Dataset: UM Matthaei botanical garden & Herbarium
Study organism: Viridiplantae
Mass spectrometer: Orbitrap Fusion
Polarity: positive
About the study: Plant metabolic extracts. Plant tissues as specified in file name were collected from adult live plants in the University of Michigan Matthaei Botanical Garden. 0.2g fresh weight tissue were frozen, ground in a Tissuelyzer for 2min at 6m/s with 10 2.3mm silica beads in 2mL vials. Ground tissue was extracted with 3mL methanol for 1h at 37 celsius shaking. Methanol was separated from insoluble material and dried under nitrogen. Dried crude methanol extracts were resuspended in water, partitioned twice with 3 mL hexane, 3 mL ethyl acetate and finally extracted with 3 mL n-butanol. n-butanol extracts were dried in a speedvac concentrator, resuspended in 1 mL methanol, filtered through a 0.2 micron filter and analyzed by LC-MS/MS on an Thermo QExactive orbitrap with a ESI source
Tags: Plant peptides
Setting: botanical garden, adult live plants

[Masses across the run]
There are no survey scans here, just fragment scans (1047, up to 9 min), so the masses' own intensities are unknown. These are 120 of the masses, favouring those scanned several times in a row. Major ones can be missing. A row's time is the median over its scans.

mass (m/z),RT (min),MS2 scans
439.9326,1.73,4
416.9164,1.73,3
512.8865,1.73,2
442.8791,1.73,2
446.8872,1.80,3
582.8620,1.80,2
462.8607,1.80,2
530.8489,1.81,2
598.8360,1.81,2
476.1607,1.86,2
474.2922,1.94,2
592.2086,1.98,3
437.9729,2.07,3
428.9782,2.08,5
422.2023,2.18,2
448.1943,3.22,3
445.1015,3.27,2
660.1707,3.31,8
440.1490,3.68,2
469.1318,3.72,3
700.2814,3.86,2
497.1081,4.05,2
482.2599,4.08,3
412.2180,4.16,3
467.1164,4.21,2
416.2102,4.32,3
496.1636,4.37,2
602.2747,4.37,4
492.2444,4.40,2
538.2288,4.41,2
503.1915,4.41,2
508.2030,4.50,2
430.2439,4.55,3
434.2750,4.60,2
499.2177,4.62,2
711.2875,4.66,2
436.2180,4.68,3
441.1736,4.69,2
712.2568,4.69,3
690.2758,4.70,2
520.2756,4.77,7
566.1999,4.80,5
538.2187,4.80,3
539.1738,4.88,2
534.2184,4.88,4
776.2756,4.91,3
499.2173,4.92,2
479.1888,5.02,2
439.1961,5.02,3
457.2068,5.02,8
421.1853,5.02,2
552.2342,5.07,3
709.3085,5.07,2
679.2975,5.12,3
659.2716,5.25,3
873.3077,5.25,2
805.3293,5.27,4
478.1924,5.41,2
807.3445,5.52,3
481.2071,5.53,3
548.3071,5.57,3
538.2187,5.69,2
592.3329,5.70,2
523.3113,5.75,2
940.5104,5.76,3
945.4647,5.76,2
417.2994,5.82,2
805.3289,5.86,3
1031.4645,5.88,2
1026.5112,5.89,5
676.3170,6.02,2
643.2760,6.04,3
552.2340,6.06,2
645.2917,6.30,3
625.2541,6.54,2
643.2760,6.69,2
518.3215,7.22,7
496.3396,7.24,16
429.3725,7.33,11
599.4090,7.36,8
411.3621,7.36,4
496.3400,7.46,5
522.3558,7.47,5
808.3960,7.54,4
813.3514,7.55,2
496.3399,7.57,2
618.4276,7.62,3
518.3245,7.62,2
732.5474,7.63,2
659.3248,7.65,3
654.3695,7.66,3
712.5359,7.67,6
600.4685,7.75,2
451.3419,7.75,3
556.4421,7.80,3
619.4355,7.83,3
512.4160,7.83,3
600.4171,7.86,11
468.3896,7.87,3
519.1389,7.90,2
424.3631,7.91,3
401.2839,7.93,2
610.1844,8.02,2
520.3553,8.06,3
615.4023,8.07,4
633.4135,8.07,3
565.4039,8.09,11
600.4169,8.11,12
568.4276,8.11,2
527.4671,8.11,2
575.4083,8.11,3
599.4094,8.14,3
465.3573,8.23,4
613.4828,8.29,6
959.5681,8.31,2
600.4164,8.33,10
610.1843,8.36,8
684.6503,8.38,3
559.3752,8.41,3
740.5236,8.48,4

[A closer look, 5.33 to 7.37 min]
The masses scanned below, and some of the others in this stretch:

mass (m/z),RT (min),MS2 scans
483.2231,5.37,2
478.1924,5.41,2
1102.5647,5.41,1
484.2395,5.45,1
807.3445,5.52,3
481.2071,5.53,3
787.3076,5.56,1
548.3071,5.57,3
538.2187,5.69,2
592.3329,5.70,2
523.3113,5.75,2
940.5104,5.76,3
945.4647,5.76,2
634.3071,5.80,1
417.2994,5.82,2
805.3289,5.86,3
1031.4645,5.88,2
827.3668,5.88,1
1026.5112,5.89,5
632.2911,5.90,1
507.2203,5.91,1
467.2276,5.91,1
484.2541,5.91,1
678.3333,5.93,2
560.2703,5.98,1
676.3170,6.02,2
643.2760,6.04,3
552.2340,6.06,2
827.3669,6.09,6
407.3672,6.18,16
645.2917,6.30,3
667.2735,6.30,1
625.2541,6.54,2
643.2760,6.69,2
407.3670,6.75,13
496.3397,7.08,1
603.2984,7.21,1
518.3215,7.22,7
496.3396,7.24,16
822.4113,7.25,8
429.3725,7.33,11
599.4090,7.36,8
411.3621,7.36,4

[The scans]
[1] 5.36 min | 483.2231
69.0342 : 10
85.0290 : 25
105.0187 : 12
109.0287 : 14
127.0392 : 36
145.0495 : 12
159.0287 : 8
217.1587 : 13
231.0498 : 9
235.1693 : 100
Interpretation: Ion C24H35O10+, likely [M+H]+ of C24H34O10; structure open.
Annotated peaks: m/z 235.1693 C15H23O2+; m/z 231.0498 C9H11O7+; m/z 217.1587 C15H21O+; m/z 159.0287 C6H7O5+; m/z 145.0495 C6H9O4+; m/z 127.0392 C6H7O3+; m/z 109.0287 C6H5O2+; m/z 105.0187 C3H5O4+; m/z 85.0290 C4H5O2+; m/z 69.0342 C4H5O+

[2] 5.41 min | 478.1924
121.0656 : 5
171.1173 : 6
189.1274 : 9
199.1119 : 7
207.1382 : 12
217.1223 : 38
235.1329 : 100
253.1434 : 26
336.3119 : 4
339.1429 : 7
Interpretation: Tentative composition C20H32NO12+.
Annotated peaks: m/z 339.1429 C17H23O7+; m/z 253.1434 C14H21O4+; m/z 235.1329 C14H19O3+; m/z 217.1223 C14H17O2+; m/z 207.1382 C13H19O2+; m/z 199.1119 C14H15O+; m/z 189.1274 C13H17O+; m/z 171.1173 C13H15+; m/z 121.0656 C8H9O+

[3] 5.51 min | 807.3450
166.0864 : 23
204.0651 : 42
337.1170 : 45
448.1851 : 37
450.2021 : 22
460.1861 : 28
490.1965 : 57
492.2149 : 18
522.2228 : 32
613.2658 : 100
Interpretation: Ion C41H51N4O13+, likely [M+H]+ of C41H50N4O13; structure open.
Candidates for C41H50N4O13 [M+H]+, with the chance of each: 48% C=CC1=C(C)C(Cc2[nH]c(C3c4[nH]c(Cc5[nH]c(C=O)c(C)c5CCOC5OC(CO)C(O)C(O)C5O)c(C)c4C(=O)C3C(=O)OC)c(CCC(=O)O)c2C)NC1=O; 52% none of these
Annotated peaks: m/z 522.2228 C28H32N3O7+; m/z 490.1965 C27H28N3O6+; m/z 460.1861 C26H26N3O5+; m/z 450.2021 C25H28N3O5+; m/z 448.1851 C22H28N2O8+•; m/z 337.1170 C16H19NO7+•; m/z 204.0651 C11H10NO3+; m/z 166.0864 C9H12NO2+

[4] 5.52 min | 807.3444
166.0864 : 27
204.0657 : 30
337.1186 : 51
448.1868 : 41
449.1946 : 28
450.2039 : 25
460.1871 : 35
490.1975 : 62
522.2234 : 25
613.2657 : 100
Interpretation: Ion C41H51N4O13+, likely [M+H]+ of C41H50N4O13; structure open.
Candidates for C41H50N4O13 [M+H]+, with the chance of each: 48% C=CC1=C(C)C(Cc2[nH]c(C3c4[nH]c(Cc5[nH]c(C=O)c(C)c5CCOC5OC(CO)C(O)C(O)C5O)c(C)c4C(=O)C3C(=O)OC)c(CCC(=O)O)c2C)NC1=O; 52% none of these
Annotated peaks: m/z 522.2234 C28H32N3O7+; m/z 490.1975 C27H28N3O6+; m/z 460.1871 C26H26N3O5+; m/z 450.2039 C25H28N3O5+; m/z 448.1868 C25H26N3O5+; m/z 337.1186 C19H17N2O4+; m/z 204.0657 C11H10NO3+; m/z 166.0864 C9H12NO2+

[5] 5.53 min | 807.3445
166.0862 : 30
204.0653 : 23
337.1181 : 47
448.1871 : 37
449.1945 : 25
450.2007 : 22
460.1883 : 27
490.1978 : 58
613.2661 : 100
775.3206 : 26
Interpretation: Ion C41H51N4O13+, likely [M+H]+ of C41H50N4O13; structure open.
Candidates for C41H50N4O13 [M+H]+, with the chance of each: 48% C=CC1=C(C)C(Cc2[nH]c(C3c4[nH]c(Cc5[nH]c(C=O)c(C)c5CCOC5OC(CO)C(O)C(O)C5O)c(C)c4C(=O)C3C(=O)OC)c(CCC(=O)O)c2C)NC1=O; 52% none of these
Annotated peaks: m/z 775.3206 C40H47N4O12+; m/z 490.1978 C27H28N3O6+; m/z 460.1883 C26H26N3O5+; m/z 450.2007 C22H30N2O8+•; m/z 448.1871 C25H26N3O5+; m/z 337.1181 C19H17N2O4+; m/z 204.0653 C11H10NO3+; m/z 166.0862 C9H12NO2+

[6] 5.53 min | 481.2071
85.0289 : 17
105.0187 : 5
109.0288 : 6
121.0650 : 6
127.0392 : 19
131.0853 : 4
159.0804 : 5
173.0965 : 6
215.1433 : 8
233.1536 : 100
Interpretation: Ion C24H33O10+, likely [M+H]+ of C24H32O10; structure open.
Annotated peaks: m/z 233.1536 C15H21O2+; m/z 215.1433 C15H19O+; m/z 173.0965 C12H13O+; m/z 159.0804 C11H11O+; m/z 131.0853 C10H11+; m/z 127.0392 C6H7O3+; m/z 121.0650 C8H9O+; m/z 109.0288 C6H5O2+; m/z 105.0187 C3H5O4+; m/z 85.0289 C4H5O2+

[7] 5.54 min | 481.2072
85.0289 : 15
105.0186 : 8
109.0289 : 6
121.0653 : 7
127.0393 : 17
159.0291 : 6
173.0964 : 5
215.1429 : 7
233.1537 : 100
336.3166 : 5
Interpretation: Ion C24H33O10+, likely [M+H]+ of C24H32O10; structure open.
Annotated peaks: m/z 233.1537 C15H21O2+; m/z 215.1429 C15H19O+; m/z 173.0964 C12H13O+; m/z 159.0291 C6H7O5+; m/z 127.0393 C6H7O3+; m/z 121.0653 C8H9O+; m/z 109.0289 C6H5O2+; m/z 105.0186 C3H5O4+; m/z 85.0289 C4H5O2+

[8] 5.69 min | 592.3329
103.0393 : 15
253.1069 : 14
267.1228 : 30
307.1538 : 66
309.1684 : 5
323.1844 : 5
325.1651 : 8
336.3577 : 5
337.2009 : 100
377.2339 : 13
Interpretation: Ion C28H50NO12+, likely [M+NH4]+ of C28H46O12; structure open.
Annotated peaks: m/z 337.2009 C19H29O5+; m/z 325.1651 C17H25O6+; m/z 323.1844 C18H27O5+; m/z 307.1538 C17H23O5+; m/z 267.1228 C14H19O5+; m/z 253.1069 C13H17O5+; m/z 103.0393 C4H7O3+

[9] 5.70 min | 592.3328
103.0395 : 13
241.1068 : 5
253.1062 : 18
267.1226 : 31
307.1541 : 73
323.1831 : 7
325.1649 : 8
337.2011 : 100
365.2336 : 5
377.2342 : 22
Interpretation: Ion C28H50NO12+, likely [M+NH4]+ of C28H46O12; structure open.
Annotated peaks: m/z 365.2336 C21H33O5+; m/z 337.2011 C19H29O5+; m/z 325.1649 C17H25O6+; m/z 307.1541 C17H23O5+; m/z 267.1226 C14H19O5+; m/z 241.1068 C12H17O5+; m/z 103.0395 C4H7O3+

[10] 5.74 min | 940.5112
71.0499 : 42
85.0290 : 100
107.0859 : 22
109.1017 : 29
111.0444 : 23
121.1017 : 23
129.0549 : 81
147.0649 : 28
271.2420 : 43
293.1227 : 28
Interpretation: [M+NH4]+ of C44H74O20: Hexsose-deoxyHexose + Hexsose-deoxyHexose + C20H32, C=CC(C)(CCC=C(C)CCC=C(C)CCC=C(C)COC1OC(COC2OC(C)C(O)C(O)C2O)C(O)C(O)C1O)OC1OC(CO)C(OC2OC(C)C(O)C(O)C2O)C(O)C1O, or an isomer much like it.
Annotated peaks: m/z 293.1227 C12H21O8+; m/z 271.2420 C20H31+; m/z 147.0649 C6H11O4+; m/z 129.0549 C6H9O3+; m/z 121.1017 C9H13+; m/z 111.0444 C6H7O2+; m/z 109.1017 C8H13+; m/z 107.0859 C8H11+; m/z 85.0290 C4H5O2+; m/z 71.0499 C4H7O+

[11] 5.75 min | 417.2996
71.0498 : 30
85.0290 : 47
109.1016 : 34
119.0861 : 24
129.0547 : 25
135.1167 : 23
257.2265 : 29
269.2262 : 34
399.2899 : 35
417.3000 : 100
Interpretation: The ion is C26H41O4+.
Annotated peaks: m/z 417.3000 C26H41O4+ (precursor); m/z 399.2899 C26H39O3+; m/z 269.2262 C20H29+; m/z 257.2265 C19H29+; m/z 135.1167 C10H15+; m/z 129.0547 C6H9O3+; m/z 119.0861 C9H11+; m/z 109.1016 C8H13+; m/z 85.0290 C4H5O2+; m/z 71.0498 C4H7O+

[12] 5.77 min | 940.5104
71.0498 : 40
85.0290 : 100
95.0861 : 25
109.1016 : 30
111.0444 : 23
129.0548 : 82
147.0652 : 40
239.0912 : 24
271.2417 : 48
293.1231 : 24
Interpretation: [M+NH4]+ of C44H74O20: Hexsose-deoxyHexose + Hexsose-deoxyHexose + C20H32, C=CC(C)(CCC=C(C)CCC=C(C)CCC=C(C)COC1OC(COC2OC(C)C(O)C(O)C2O)C(O)C(O)C1O)OC1OC(CO)C(OC2OC(C)C(O)C(O)C2O)C(O)C1O, or an isomer much like it.
Annotated peaks: m/z 293.1231 C12H21O8+; m/z 271.2417 C20H31+; m/z 239.0912 C12H15O5+; m/z 147.0652 C6H11O4+; m/z 129.0548 C6H9O3+; m/z 111.0444 C6H7O2+; m/z 109.1016 C8H13+; m/z 95.0861 C7H11+; m/z 85.0290 C4H5O2+; m/z 71.0498 C4H7O+

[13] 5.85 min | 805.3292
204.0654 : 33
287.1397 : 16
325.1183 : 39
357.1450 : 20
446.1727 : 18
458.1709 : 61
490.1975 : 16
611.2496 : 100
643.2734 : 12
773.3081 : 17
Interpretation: [M+H]+ of C41H48N4O13. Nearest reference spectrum Ep-PxB-5, C=CC1=C(C)C(=Cc2[nH]c(C3c4[nH]c(Cc5[nH]c(C=O)c(C)c5CCOC5OC(CO)C(O)C(O)C5O)c(C)c4C(=O)C3C(=O)OC)c(CCC(=O)O)c2C)NC1=O; the fit is partial, so an isomer is as likely.
Annotated peaks: m/z 643.2734 C34H43O12+; m/z 490.1975 C27H28N3O6+; m/z 458.1709 C26H24N3O5+; m/z 446.1727 C25H24N3O5+; m/z 357.1450 C19H21N2O5+; m/z 325.1183 C18H17N2O4+; m/z 287.1397 C16H19N2O3+; m/z 204.0654 C11H10NO3+

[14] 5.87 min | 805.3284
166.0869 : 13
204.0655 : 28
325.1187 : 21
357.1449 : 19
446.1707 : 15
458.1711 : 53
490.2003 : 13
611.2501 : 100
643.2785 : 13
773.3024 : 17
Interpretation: [M+H]+ of C41H48N4O13. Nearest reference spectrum Ep-PxB-5, C=CC1=C(C)C(=Cc2[nH]c(C3c4[nH]c(Cc5[nH]c(C=O)c(C)c5CCOC5OC(CO)C(O)C(O)C5O)c(C)c4C(=O)C3C(=O)OC)c(CCC(=O)O)c2C)NC1=O; the fit is partial, so an isomer is as likely.
Annotated peaks: m/z 773.3024 C40H45N4O12+; m/z 643.2785 C35H39N4O8+; m/z 458.1711 C26H24N3O5+; m/z 446.1707 C25H24N3O5+; m/z 357.1449 C19H21N2O5+; m/z 325.1187 C18H17N2O4+; m/z 204.0655 C11H10NO3+; m/z 166.0869 C9H12NO2+

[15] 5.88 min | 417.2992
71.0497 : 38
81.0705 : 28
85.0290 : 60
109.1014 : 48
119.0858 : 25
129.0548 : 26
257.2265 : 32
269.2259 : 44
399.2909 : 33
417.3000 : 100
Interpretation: The ion is C26H41O4+.
Annotated peaks: m/z 417.3000 C26H41O4+ (precursor); m/z 399.2909 C26H39O3+; m/z 269.2259 C20H29+; m/z 257.2265 C19H29+; m/z 129.0548 C6H9O3+; m/z 119.0858 C9H11+; m/z 109.1014 C8H13+; m/z 85.0290 C4H5O2+; m/z 81.0705 C6H9+; m/z 71.0497 C4H7O+

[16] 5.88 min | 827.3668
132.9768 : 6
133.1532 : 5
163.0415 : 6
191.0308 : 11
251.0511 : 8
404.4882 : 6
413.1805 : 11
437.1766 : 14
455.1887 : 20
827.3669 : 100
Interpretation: The ion is C38H60NaO18+.
Annotated peaks: m/z 827.3669 C38H60NaO18+ (precursor); m/z 455.1887 C20H32NaO10+; m/z 437.1766 C29H25O4+; m/z 132.9768 C3HO6+

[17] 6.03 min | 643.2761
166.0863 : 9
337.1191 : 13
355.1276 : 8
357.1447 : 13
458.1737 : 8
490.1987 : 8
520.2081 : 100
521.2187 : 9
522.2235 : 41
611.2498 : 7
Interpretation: Ion C35H39N4O8+, likely [M+H]+ of C35H38N4O8; structure open. Likely class: Tetrapyrroles and derivatives.
Candidates for C35H38N4O8 [M+H]+, with the chance of each: 20% Ep-PxB-6, C=CC1=C(C)C(=Cc2[nH]c(C3c4[nH]c(Cc5[nH]c(C=O)c(C)c5CCO)c(C)c4C(=O)C3C(=O)OC)c(CCC(=O)O)c2C)NC1=O; 80% none of these
Annotated peaks: m/z 611.2498 C34H35N4O7+; m/z 522.2235 C28H32N3O7+; m/z 520.2081 C28H30N3O7+; m/z 490.1987 C27H28N3O6+; m/z 357.1447 C19H21N2O5+; m/z 337.1191 C19H17N2O4+; m/z 166.0863 C9H12NO2+

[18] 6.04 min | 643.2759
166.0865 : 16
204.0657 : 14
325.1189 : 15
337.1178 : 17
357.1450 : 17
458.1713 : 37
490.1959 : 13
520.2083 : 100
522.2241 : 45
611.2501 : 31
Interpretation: Ion C35H39N4O8+, likely [M+H]+ of C35H38N4O8; structure open. Likely class: Tetrapyrroles and derivatives.
Candidates for C35H38N4O8 [M+H]+, with the chance of each: 20% Ep-PxB-6, C=CC1=C(C)C(=Cc2[nH]c(C3c4[nH]c(Cc5[nH]c(C=O)c(C)c5CCO)c(C)c4C(=O)C3C(=O)OC)c(CCC(=O)O)c2C)NC1=O; 80% none of these
Annotated peaks: m/z 611.2501 C34H35N4O7+; m/z 522.2241 C28H32N3O7+; m/z 520.2083 C28H30N3O7+; m/z 458.1713 C26H24N3O5+; m/z 357.1450 C19H21N2O5+; m/z 337.1178 C19H17N2O4+; m/z 325.1189 C18H17N2O4+; m/z 204.0657 C11H10NO3+; m/z 166.0865 C9H12NO2+

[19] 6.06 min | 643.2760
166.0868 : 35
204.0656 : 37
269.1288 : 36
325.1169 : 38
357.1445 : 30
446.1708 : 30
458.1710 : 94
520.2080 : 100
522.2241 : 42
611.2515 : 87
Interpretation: Ion C35H39N4O8+, likely [M+H]+ of C35H38N4O8; structure open. Likely class: Tetrapyrroles and derivatives.
Candidates for C35H38N4O8 [M+H]+, with the chance of each: 20% Ep-PxB-6, C=CC1=C(C)C(=Cc2[nH]c(C3c4[nH]c(Cc5[nH]c(C=O)c(C)c5CCO)c(C)c4C(=O)C3C(=O)OC)c(CCC(=O)O)c2C)NC1=O; 80% none of these
Annotated peaks: m/z 611.2515 C34H35N4O7+; m/z 522.2241 C28H32N3O7+; m/z 520.2080 C28H30N3O7+; m/z 458.1710 C26H24N3O5+; m/z 446.1708 C25H24N3O5+; m/z 357.1445 C19H21N2O5+; m/z 325.1169 C15H19NO7+•; m/z 269.1288 C16H17N2O2+; m/z 204.0656 C11H10NO3+; m/z 166.0868 C9H12NO2+

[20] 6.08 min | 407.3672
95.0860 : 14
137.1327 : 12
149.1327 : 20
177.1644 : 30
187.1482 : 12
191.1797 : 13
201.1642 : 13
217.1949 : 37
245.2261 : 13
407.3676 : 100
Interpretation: The ion is C30H47+.
Candidates for C30H50O2 [M+H-2H2O]+, with the chance of each: 13% Betulin, C=C(C)C1CCC2(CO)CCC3(C)C(CCC4C5(C)CCC(O)C(C)(C)C5CCC43C)C12; 87% none of these
Annotated peaks: m/z 407.3676 C30H47+ (precursor); m/z 245.2261 C18H29+; m/z 217.1949 C16H25+; m/z 201.1642 C15H21+; m/z 191.1797 C14H23+; m/z 187.1482 C14H19+; m/z 177.1644 C13H21+; m/z 149.1327 C11H17+; m/z 137.1327 C10H17+; m/z 95.0860 C7H11+

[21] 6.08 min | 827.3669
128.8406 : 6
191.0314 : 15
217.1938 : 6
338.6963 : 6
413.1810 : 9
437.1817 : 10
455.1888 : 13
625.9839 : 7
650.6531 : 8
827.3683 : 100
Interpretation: The ion is C38H60NaO18+.
Annotated peaks: m/z 827.3683 C38H60NaO18+ (precursor); m/z 455.1888 C20H32NaO10+; m/z 437.1817 C22H29O9+; m/z 413.1810 C20H29O9+; m/z 191.0314 C8H8NaO4+

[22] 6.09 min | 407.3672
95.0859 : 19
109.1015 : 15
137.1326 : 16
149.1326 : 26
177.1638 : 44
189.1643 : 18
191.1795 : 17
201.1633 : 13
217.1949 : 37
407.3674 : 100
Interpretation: The ion is C30H47+.
Candidates for C30H50O2 [M+H-2H2O]+, with the chance of each: 13% Betulin, C=C(C)C1CCC2(CO)CCC3(C)C(CCC4C5(C)CCC(O)C(C)(C)C5CCC43C)C12; 87% none of these
Annotated peaks: m/z 407.3674 C30H47+ (precursor); m/z 217.1949 C16H25+; m/z 201.1633 C15H21+; m/z 191.1795 C14H23+; m/z 189.1643 C14H21+; m/z 177.1638 C13H21+; m/z 149.1326 C11H17+; m/z 137.1326 C10H17+; m/z 109.1015 C8H13+; m/z 95.0859 C7H11+

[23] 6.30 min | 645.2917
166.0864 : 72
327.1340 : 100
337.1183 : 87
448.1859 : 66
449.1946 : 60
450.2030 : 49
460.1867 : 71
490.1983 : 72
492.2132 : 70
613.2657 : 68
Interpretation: Ion C35H41N4O8+, likely [M+H]+ of C35H40N4O8; structure open. Likely class: Tetrapyrroles and derivatives.
Candidates for C35H40N4O8 [M+H]+, with the chance of each: 48% C=CC1=C(C)C(Cc2[nH]c(C3c4[nH]c(Cc5[nH]c(C=O)c(C)c5CCO)c(C)c4C(=O)C3C(=O)OC)c(CCC(=O)O)c2C)NC1=O; 52% none of these
Annotated peaks: m/z 613.2657 C34H37N4O7+; m/z 492.2132 C27H30N3O6+; m/z 490.1983 C27H28N3O6+; m/z 460.1867 C26H26N3O5+; m/z 450.2030 C25H28N3O5+; m/z 448.1859 C25H26N3O5+; m/z 337.1183 C19H17N2O4+; m/z 327.1340 C18H19N2O4+; m/z 166.0864 C9H12NO2+

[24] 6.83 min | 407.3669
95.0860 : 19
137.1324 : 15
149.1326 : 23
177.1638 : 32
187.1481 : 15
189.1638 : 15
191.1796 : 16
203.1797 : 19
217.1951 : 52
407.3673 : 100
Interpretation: The ion is C30H47+.
Candidates for C30H50O2 [M+H-2H2O]+, with the chance of each: 13% Betulin, C=C(C)C1CCC2(CO)CCC3(C)C(CCC4C5(C)CCC(O)C(C)(C)C5CCC43C)C12; 87% none of these
Annotated peaks: m/z 407.3673 C30H47+ (precursor); m/z 217.1951 C16H25+; m/z 203.1797 C15H23+; m/z 191.1796 C14H23+; m/z 189.1638 C14H21+; m/z 187.1481 C14H19+; m/z 177.1638 C13H21+; m/z 149.1326 C11H17+; m/z 137.1324 C10H17+; m/z 95.0860 C7H11+

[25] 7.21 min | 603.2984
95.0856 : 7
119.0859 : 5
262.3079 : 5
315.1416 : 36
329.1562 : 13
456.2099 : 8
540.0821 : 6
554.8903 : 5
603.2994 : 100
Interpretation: Ion C27H48NaO13+, likely [M+Na]+ of C27H48O13; structure open. A better scan would help confirm this.
Annotated peaks: m/z 603.2994 C27H48NaO13+ (precursor); m/z 315.1416 C13H24NaO7+; m/z 119.0859 C9H11+; m/z 95.0856 C7H11+

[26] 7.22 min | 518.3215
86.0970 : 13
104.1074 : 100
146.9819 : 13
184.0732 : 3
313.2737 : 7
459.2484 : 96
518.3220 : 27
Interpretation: Lipid LPC 16:0 (C24H50NO7P, [M+Na]+), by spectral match.
Annotated peaks: m/z 518.3220 C24H50NNaO7P+ (precursor); m/z 459.2484 C21H41NaO7P+; m/z 313.2737 C19H37O3+; m/z 146.9819 C2H5NaO4P+; m/z 104.1074 C5H14NO+; m/z 86.0970 C5H12N+

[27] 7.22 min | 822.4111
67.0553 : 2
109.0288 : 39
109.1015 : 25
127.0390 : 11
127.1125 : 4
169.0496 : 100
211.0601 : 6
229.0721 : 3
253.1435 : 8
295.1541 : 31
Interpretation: Ion C38H64NO18+, likely [M+NH4]+ of C38H60O18; structure open.
Annotated peaks: m/z 295.1541 C16H23O5+; m/z 253.1435 C14H21O4+; m/z 211.0601 C10H11O5+; m/z 169.0496 C8H9O4+; m/z 127.0390 C6H7O3+; m/z 109.1015 C8H13+; m/z 109.0288 C6H5O2+

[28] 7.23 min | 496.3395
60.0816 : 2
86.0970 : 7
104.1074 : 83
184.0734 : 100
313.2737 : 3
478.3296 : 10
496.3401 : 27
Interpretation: Comes out with scan 26, and the two masses fit one molecule, C24H50NO7P, as [M+Na]+ there and [M+H]+ here. Level 3: LPC 16:0 | C24H50NO7P | [M+H]+.
Annotated peaks: m/z 496.3401 C24H51NO7P+ (precursor); m/z 478.3296 C24H49NO6P+; m/z 184.0734 C5H15NO4P+; m/z 104.1074 C5H14NO+; m/z 86.0970 C5H12N+

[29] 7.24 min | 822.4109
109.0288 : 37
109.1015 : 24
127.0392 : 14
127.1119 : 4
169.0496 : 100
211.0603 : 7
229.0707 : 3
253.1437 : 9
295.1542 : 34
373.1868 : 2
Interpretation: Ion C38H64NO18+, likely [M+NH4]+ of C38H60O18; structure open.
Annotated peaks: m/z 295.1542 C16H23O5+; m/z 253.1437 C14H21O4+; m/z 211.0603 C10H11O5+; m/z 169.0496 C8H9O4+; m/z 127.0392 C6H7O3+; m/z 109.1015 C8H13+; m/z 109.0288 C6H5O2+

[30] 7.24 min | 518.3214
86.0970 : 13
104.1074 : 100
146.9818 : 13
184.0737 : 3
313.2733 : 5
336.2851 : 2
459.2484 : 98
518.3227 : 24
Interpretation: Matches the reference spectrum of LPC 16:0: C24H50NO7P, ion [M+Na]+.
Annotated peaks: m/z 518.3227 C24H50NNaO7P+ (precursor); m/z 459.2484 C21H41NaO7P+; m/z 313.2733 C19H37O3+; m/z 146.9818 C2H5NaO4P+; m/z 104.1074 C5H14NO+; m/z 86.0970 C5H12N+

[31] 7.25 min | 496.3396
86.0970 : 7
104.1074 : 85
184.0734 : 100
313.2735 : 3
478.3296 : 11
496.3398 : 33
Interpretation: Appears at about the same time as scan 26, and the two masses fit one molecule, C24H50NO7P, as [M+Na]+ there and [M+H]+ here. Level 3: LPC 16:0 | C24H50NO7P | [M+H]+.
Annotated peaks: m/z 496.3398 C24H51NO7P+ (precursor); m/z 478.3296 C24H49NO6P+; m/z 184.0734 C5H15NO4P+; m/z 104.1074 C5H14NO+; m/z 86.0970 C5H12N+

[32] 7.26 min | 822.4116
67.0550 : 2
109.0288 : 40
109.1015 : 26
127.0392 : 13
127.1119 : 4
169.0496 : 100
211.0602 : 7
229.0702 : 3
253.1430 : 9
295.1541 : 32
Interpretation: Ion C38H64NO18+, likely [M+NH4]+ of C38H60O18; structure open.
Annotated peaks: m/z 295.1541 C16H23O5+; m/z 253.1430 C14H21O4+; m/z 211.0602 C10H11O5+; m/z 169.0496 C8H9O4+; m/z 127.1119 C8H15O+; m/z 127.0392 C6H7O3+; m/z 109.1015 C8H13+; m/z 109.0288 C6H5O2+

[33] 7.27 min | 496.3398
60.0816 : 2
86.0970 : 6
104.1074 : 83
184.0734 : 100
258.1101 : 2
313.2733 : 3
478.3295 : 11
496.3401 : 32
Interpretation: Comes out with scan 26, and together they fit one molecule, C24H50NO7P, as [M+Na]+ there and [M+H]+ here. [M+H]+ of LPC 16:0, C24H50NO7P (rule-based lipid annotation).
Annotated peaks: m/z 496.3401 C24H51NO7P+ (precursor); m/z 478.3295 C24H49NO6P+; m/z 184.0734 C5H15NO4P+; m/z 104.1074 C5H14NO+; m/z 86.0970 C5H12N+

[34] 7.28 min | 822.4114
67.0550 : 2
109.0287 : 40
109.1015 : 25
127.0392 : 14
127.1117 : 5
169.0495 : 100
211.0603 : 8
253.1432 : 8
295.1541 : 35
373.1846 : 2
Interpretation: Ion C38H64NO18+, likely [M+NH4]+ of C38H60O18; structure open.
Annotated peaks: m/z 295.1541 C16H23O5+; m/z 253.1432 C14H21O4+; m/z 211.0603 C10H11O5+; m/z 169.0495 C8H9O4+; m/z 127.1117 C8H15O+; m/z 127.0392 C6H7O3+; m/z 109.1015 C8H13+; m/z 109.0287 C6H5O2+

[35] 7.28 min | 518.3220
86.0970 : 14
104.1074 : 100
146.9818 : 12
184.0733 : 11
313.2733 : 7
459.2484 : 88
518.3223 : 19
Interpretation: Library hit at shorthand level: LPC 16:0 | C24H50NO7P | [M+Na]+.
Annotated peaks: m/z 518.3223 C24H50NNaO7P+ (precursor); m/z 459.2484 C21H41NaO7P+; m/z 313.2733 C19H37O3+; m/z 146.9818 C2H5NaO4P+; m/z 104.1074 C5H14NO+; m/z 86.0970 C5H12N+

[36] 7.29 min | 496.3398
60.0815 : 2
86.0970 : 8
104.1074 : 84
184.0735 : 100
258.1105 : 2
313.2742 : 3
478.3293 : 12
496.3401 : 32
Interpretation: Elutes with scan 26, and the two masses fit one molecule, C24H50NO7P, as [M+Na]+ there and [M+H]+ here. lysophosphatidylcholine; LPC 16:0; C24H50NO7P; [M+H]+.
Annotated peaks: m/z 496.3401 C24H51NO7P+ (precursor); m/z 478.3293 C24H49NO6P+; m/z 184.0735 C5H15NO4P+; m/z 104.1074 C5H14NO+; m/z 86.0970 C5H12N+

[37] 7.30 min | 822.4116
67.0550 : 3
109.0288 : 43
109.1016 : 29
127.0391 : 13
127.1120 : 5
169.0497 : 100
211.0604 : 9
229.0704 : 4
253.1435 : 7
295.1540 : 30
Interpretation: Ion C38H64NO18+, likely [M+NH4]+ of C38H60O18; structure open.
Annotated peaks: m/z 295.1540 C16H23O5+; m/z 253.1435 C14H21O4+; m/z 229.0704 C10H13O6+; m/z 211.0604 C10H11O5+; m/z 169.0497 C8H9O4+; m/z 127.1120 C8H15O+; m/z 127.0391 C6H7O3+; m/z 109.1016 C8H13+; m/z 109.0288 C6H5O2+

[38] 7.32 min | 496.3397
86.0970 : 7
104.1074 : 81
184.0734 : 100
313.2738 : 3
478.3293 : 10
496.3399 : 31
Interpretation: Appears at about the same time as scan 26, and together they fit one molecule, C24H50NO7P, as [M+Na]+ there and [M+H]+ here. Level 3: LPC 16:0 | C24H50NO7P | [M+H]+. The spectrum gives chain length, not branching or attachment site.
Annotated peaks: m/z 496.3399 C24H51NO7P+ (precursor); m/z 478.3293 C24H49NO6P+; m/z 184.0734 C5H15NO4P+; m/z 104.1074 C5H14NO+; m/z 86.0970 C5H12N+

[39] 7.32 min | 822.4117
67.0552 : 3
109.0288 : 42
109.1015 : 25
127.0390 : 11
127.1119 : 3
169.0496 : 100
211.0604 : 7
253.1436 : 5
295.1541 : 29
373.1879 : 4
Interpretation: Ion C38H64NO18+, likely [M+NH4]+ of C38H60O18; structure open.
Annotated peaks: m/z 295.1541 C16H23O5+; m/z 253.1436 C14H21O4+; m/z 211.0604 C10H11O5+; m/z 169.0496 C8H9O4+; m/z 127.0390 C6H7O3+; m/z 109.1015 C8H13+; m/z 109.0288 C6H5O2+

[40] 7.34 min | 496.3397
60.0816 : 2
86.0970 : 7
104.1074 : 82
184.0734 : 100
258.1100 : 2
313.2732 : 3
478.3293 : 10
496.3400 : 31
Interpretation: Elutes with scan 26, and together they fit one molecule, C24H50NO7P, as [M+Na]+ there and [M+H]+ here. lysophosphatidylcholine; LPC 16:0; C24H50NO7P; [M+H]+.
Annotated peaks: m/z 496.3400 C24H51NO7P+ (precursor); m/z 478.3293 C24H49NO6P+; m/z 184.0734 C5H15NO4P+; m/z 104.1074 C5H14NO+; m/z 86.0970 C5H12N+

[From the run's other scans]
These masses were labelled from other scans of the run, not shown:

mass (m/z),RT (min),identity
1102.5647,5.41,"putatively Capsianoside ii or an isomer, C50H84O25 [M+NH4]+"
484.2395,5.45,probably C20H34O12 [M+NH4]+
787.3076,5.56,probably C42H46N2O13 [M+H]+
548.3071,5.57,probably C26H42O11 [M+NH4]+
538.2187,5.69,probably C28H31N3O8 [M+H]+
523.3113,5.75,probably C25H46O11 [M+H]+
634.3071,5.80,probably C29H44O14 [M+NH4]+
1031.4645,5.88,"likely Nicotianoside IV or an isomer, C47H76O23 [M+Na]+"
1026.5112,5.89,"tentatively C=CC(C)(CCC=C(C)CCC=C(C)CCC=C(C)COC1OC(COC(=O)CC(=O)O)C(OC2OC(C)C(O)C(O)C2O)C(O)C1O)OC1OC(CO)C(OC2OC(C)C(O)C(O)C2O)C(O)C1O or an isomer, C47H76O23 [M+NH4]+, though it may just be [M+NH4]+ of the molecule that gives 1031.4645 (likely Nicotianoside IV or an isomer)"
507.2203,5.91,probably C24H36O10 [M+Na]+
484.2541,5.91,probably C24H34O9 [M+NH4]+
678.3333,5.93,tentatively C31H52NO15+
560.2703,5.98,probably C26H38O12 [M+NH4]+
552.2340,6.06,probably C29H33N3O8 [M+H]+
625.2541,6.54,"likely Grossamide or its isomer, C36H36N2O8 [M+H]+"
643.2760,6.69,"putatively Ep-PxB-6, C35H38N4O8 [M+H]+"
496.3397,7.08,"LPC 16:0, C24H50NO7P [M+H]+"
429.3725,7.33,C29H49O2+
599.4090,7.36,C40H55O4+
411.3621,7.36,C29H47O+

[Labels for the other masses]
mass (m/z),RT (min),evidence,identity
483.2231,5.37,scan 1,probably C24H34O10 [M+H]+
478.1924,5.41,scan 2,tentatively C20H32NO12+
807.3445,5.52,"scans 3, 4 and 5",probably C41H50N4O13 [M+H]+
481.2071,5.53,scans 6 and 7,probably C24H32O10 [M+H]+
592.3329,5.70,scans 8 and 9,probably C28H46O12 [M+NH4]+
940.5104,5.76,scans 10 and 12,"Hexsose-deoxyHexose + Hexsose-deoxyHexose + C20H32 or an isomer, C44H74O20 [M+NH4]+"
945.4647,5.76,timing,probably [M+Na]+ of the molecule that gives 940.5104 (C44H74O20)
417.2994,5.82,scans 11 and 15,C26H41O4+
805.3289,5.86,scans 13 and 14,"tentatively Ep-PxB-5 or an isomer, C41H48N4O13 [M+H]+"
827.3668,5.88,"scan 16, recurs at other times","C38H60NaO18+ (perhaps background, or a peak's tail)"
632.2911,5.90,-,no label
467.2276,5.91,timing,probably [M+H]+ of the molecule that gives 484.2541 (C24H34O9)
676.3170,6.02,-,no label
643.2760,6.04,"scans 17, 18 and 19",probably C35H38N4O8 [M+H]+
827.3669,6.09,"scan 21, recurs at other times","C38H60NaO18+ (perhaps background, or a peak's tail)"
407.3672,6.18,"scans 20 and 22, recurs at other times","C30H47+ (perhaps background, or a peak's tail)"
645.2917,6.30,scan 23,probably C35H40N4O8 [M+H]+
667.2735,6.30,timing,probably [M+Na]+ of the molecule that gives 645.2917 (C35H40N4O8)
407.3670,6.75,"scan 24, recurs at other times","C30H47+ (perhaps background, or a peak's tail)"
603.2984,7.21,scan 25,probably C27H48O13 [M+Na]+
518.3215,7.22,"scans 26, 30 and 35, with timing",probably [M+Na]+ of the molecule that gives 496.3396 (LPC 16:0)
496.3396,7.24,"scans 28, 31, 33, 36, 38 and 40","LPC 16:0, C24H50NO7P [M+H]+"
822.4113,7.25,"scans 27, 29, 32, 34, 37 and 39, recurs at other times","probably C38H60O18 [M+NH4]+ (perhaps background, or a peak's tail)"

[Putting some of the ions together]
- At 5.76 min, 2 masses probably come from one molecule, Hexsose-deoxyHexose + Hexsose-deoxyHexose + C20H32 or an isomer (C44H74O20): 940.5104 [M+NH4]+ and 945.4647 [M+Na]+.
- At 5.91 min, 2 masses probably come from one molecule, C24H34O9: 484.2541 [M+NH4]+ and 467.2276 [M+H]+.
- At 6.30 min, 2 masses probably come from one molecule, C35H40N4O8: 645.2917 [M+H]+ and 667.2735 [M+Na]+.
- At 7.24 min, 2 masses probably come from one molecule, LPC 16:0 (C24H50NO7P): 496.3396 [M+H]+ and 518.3215 [M+Na]+.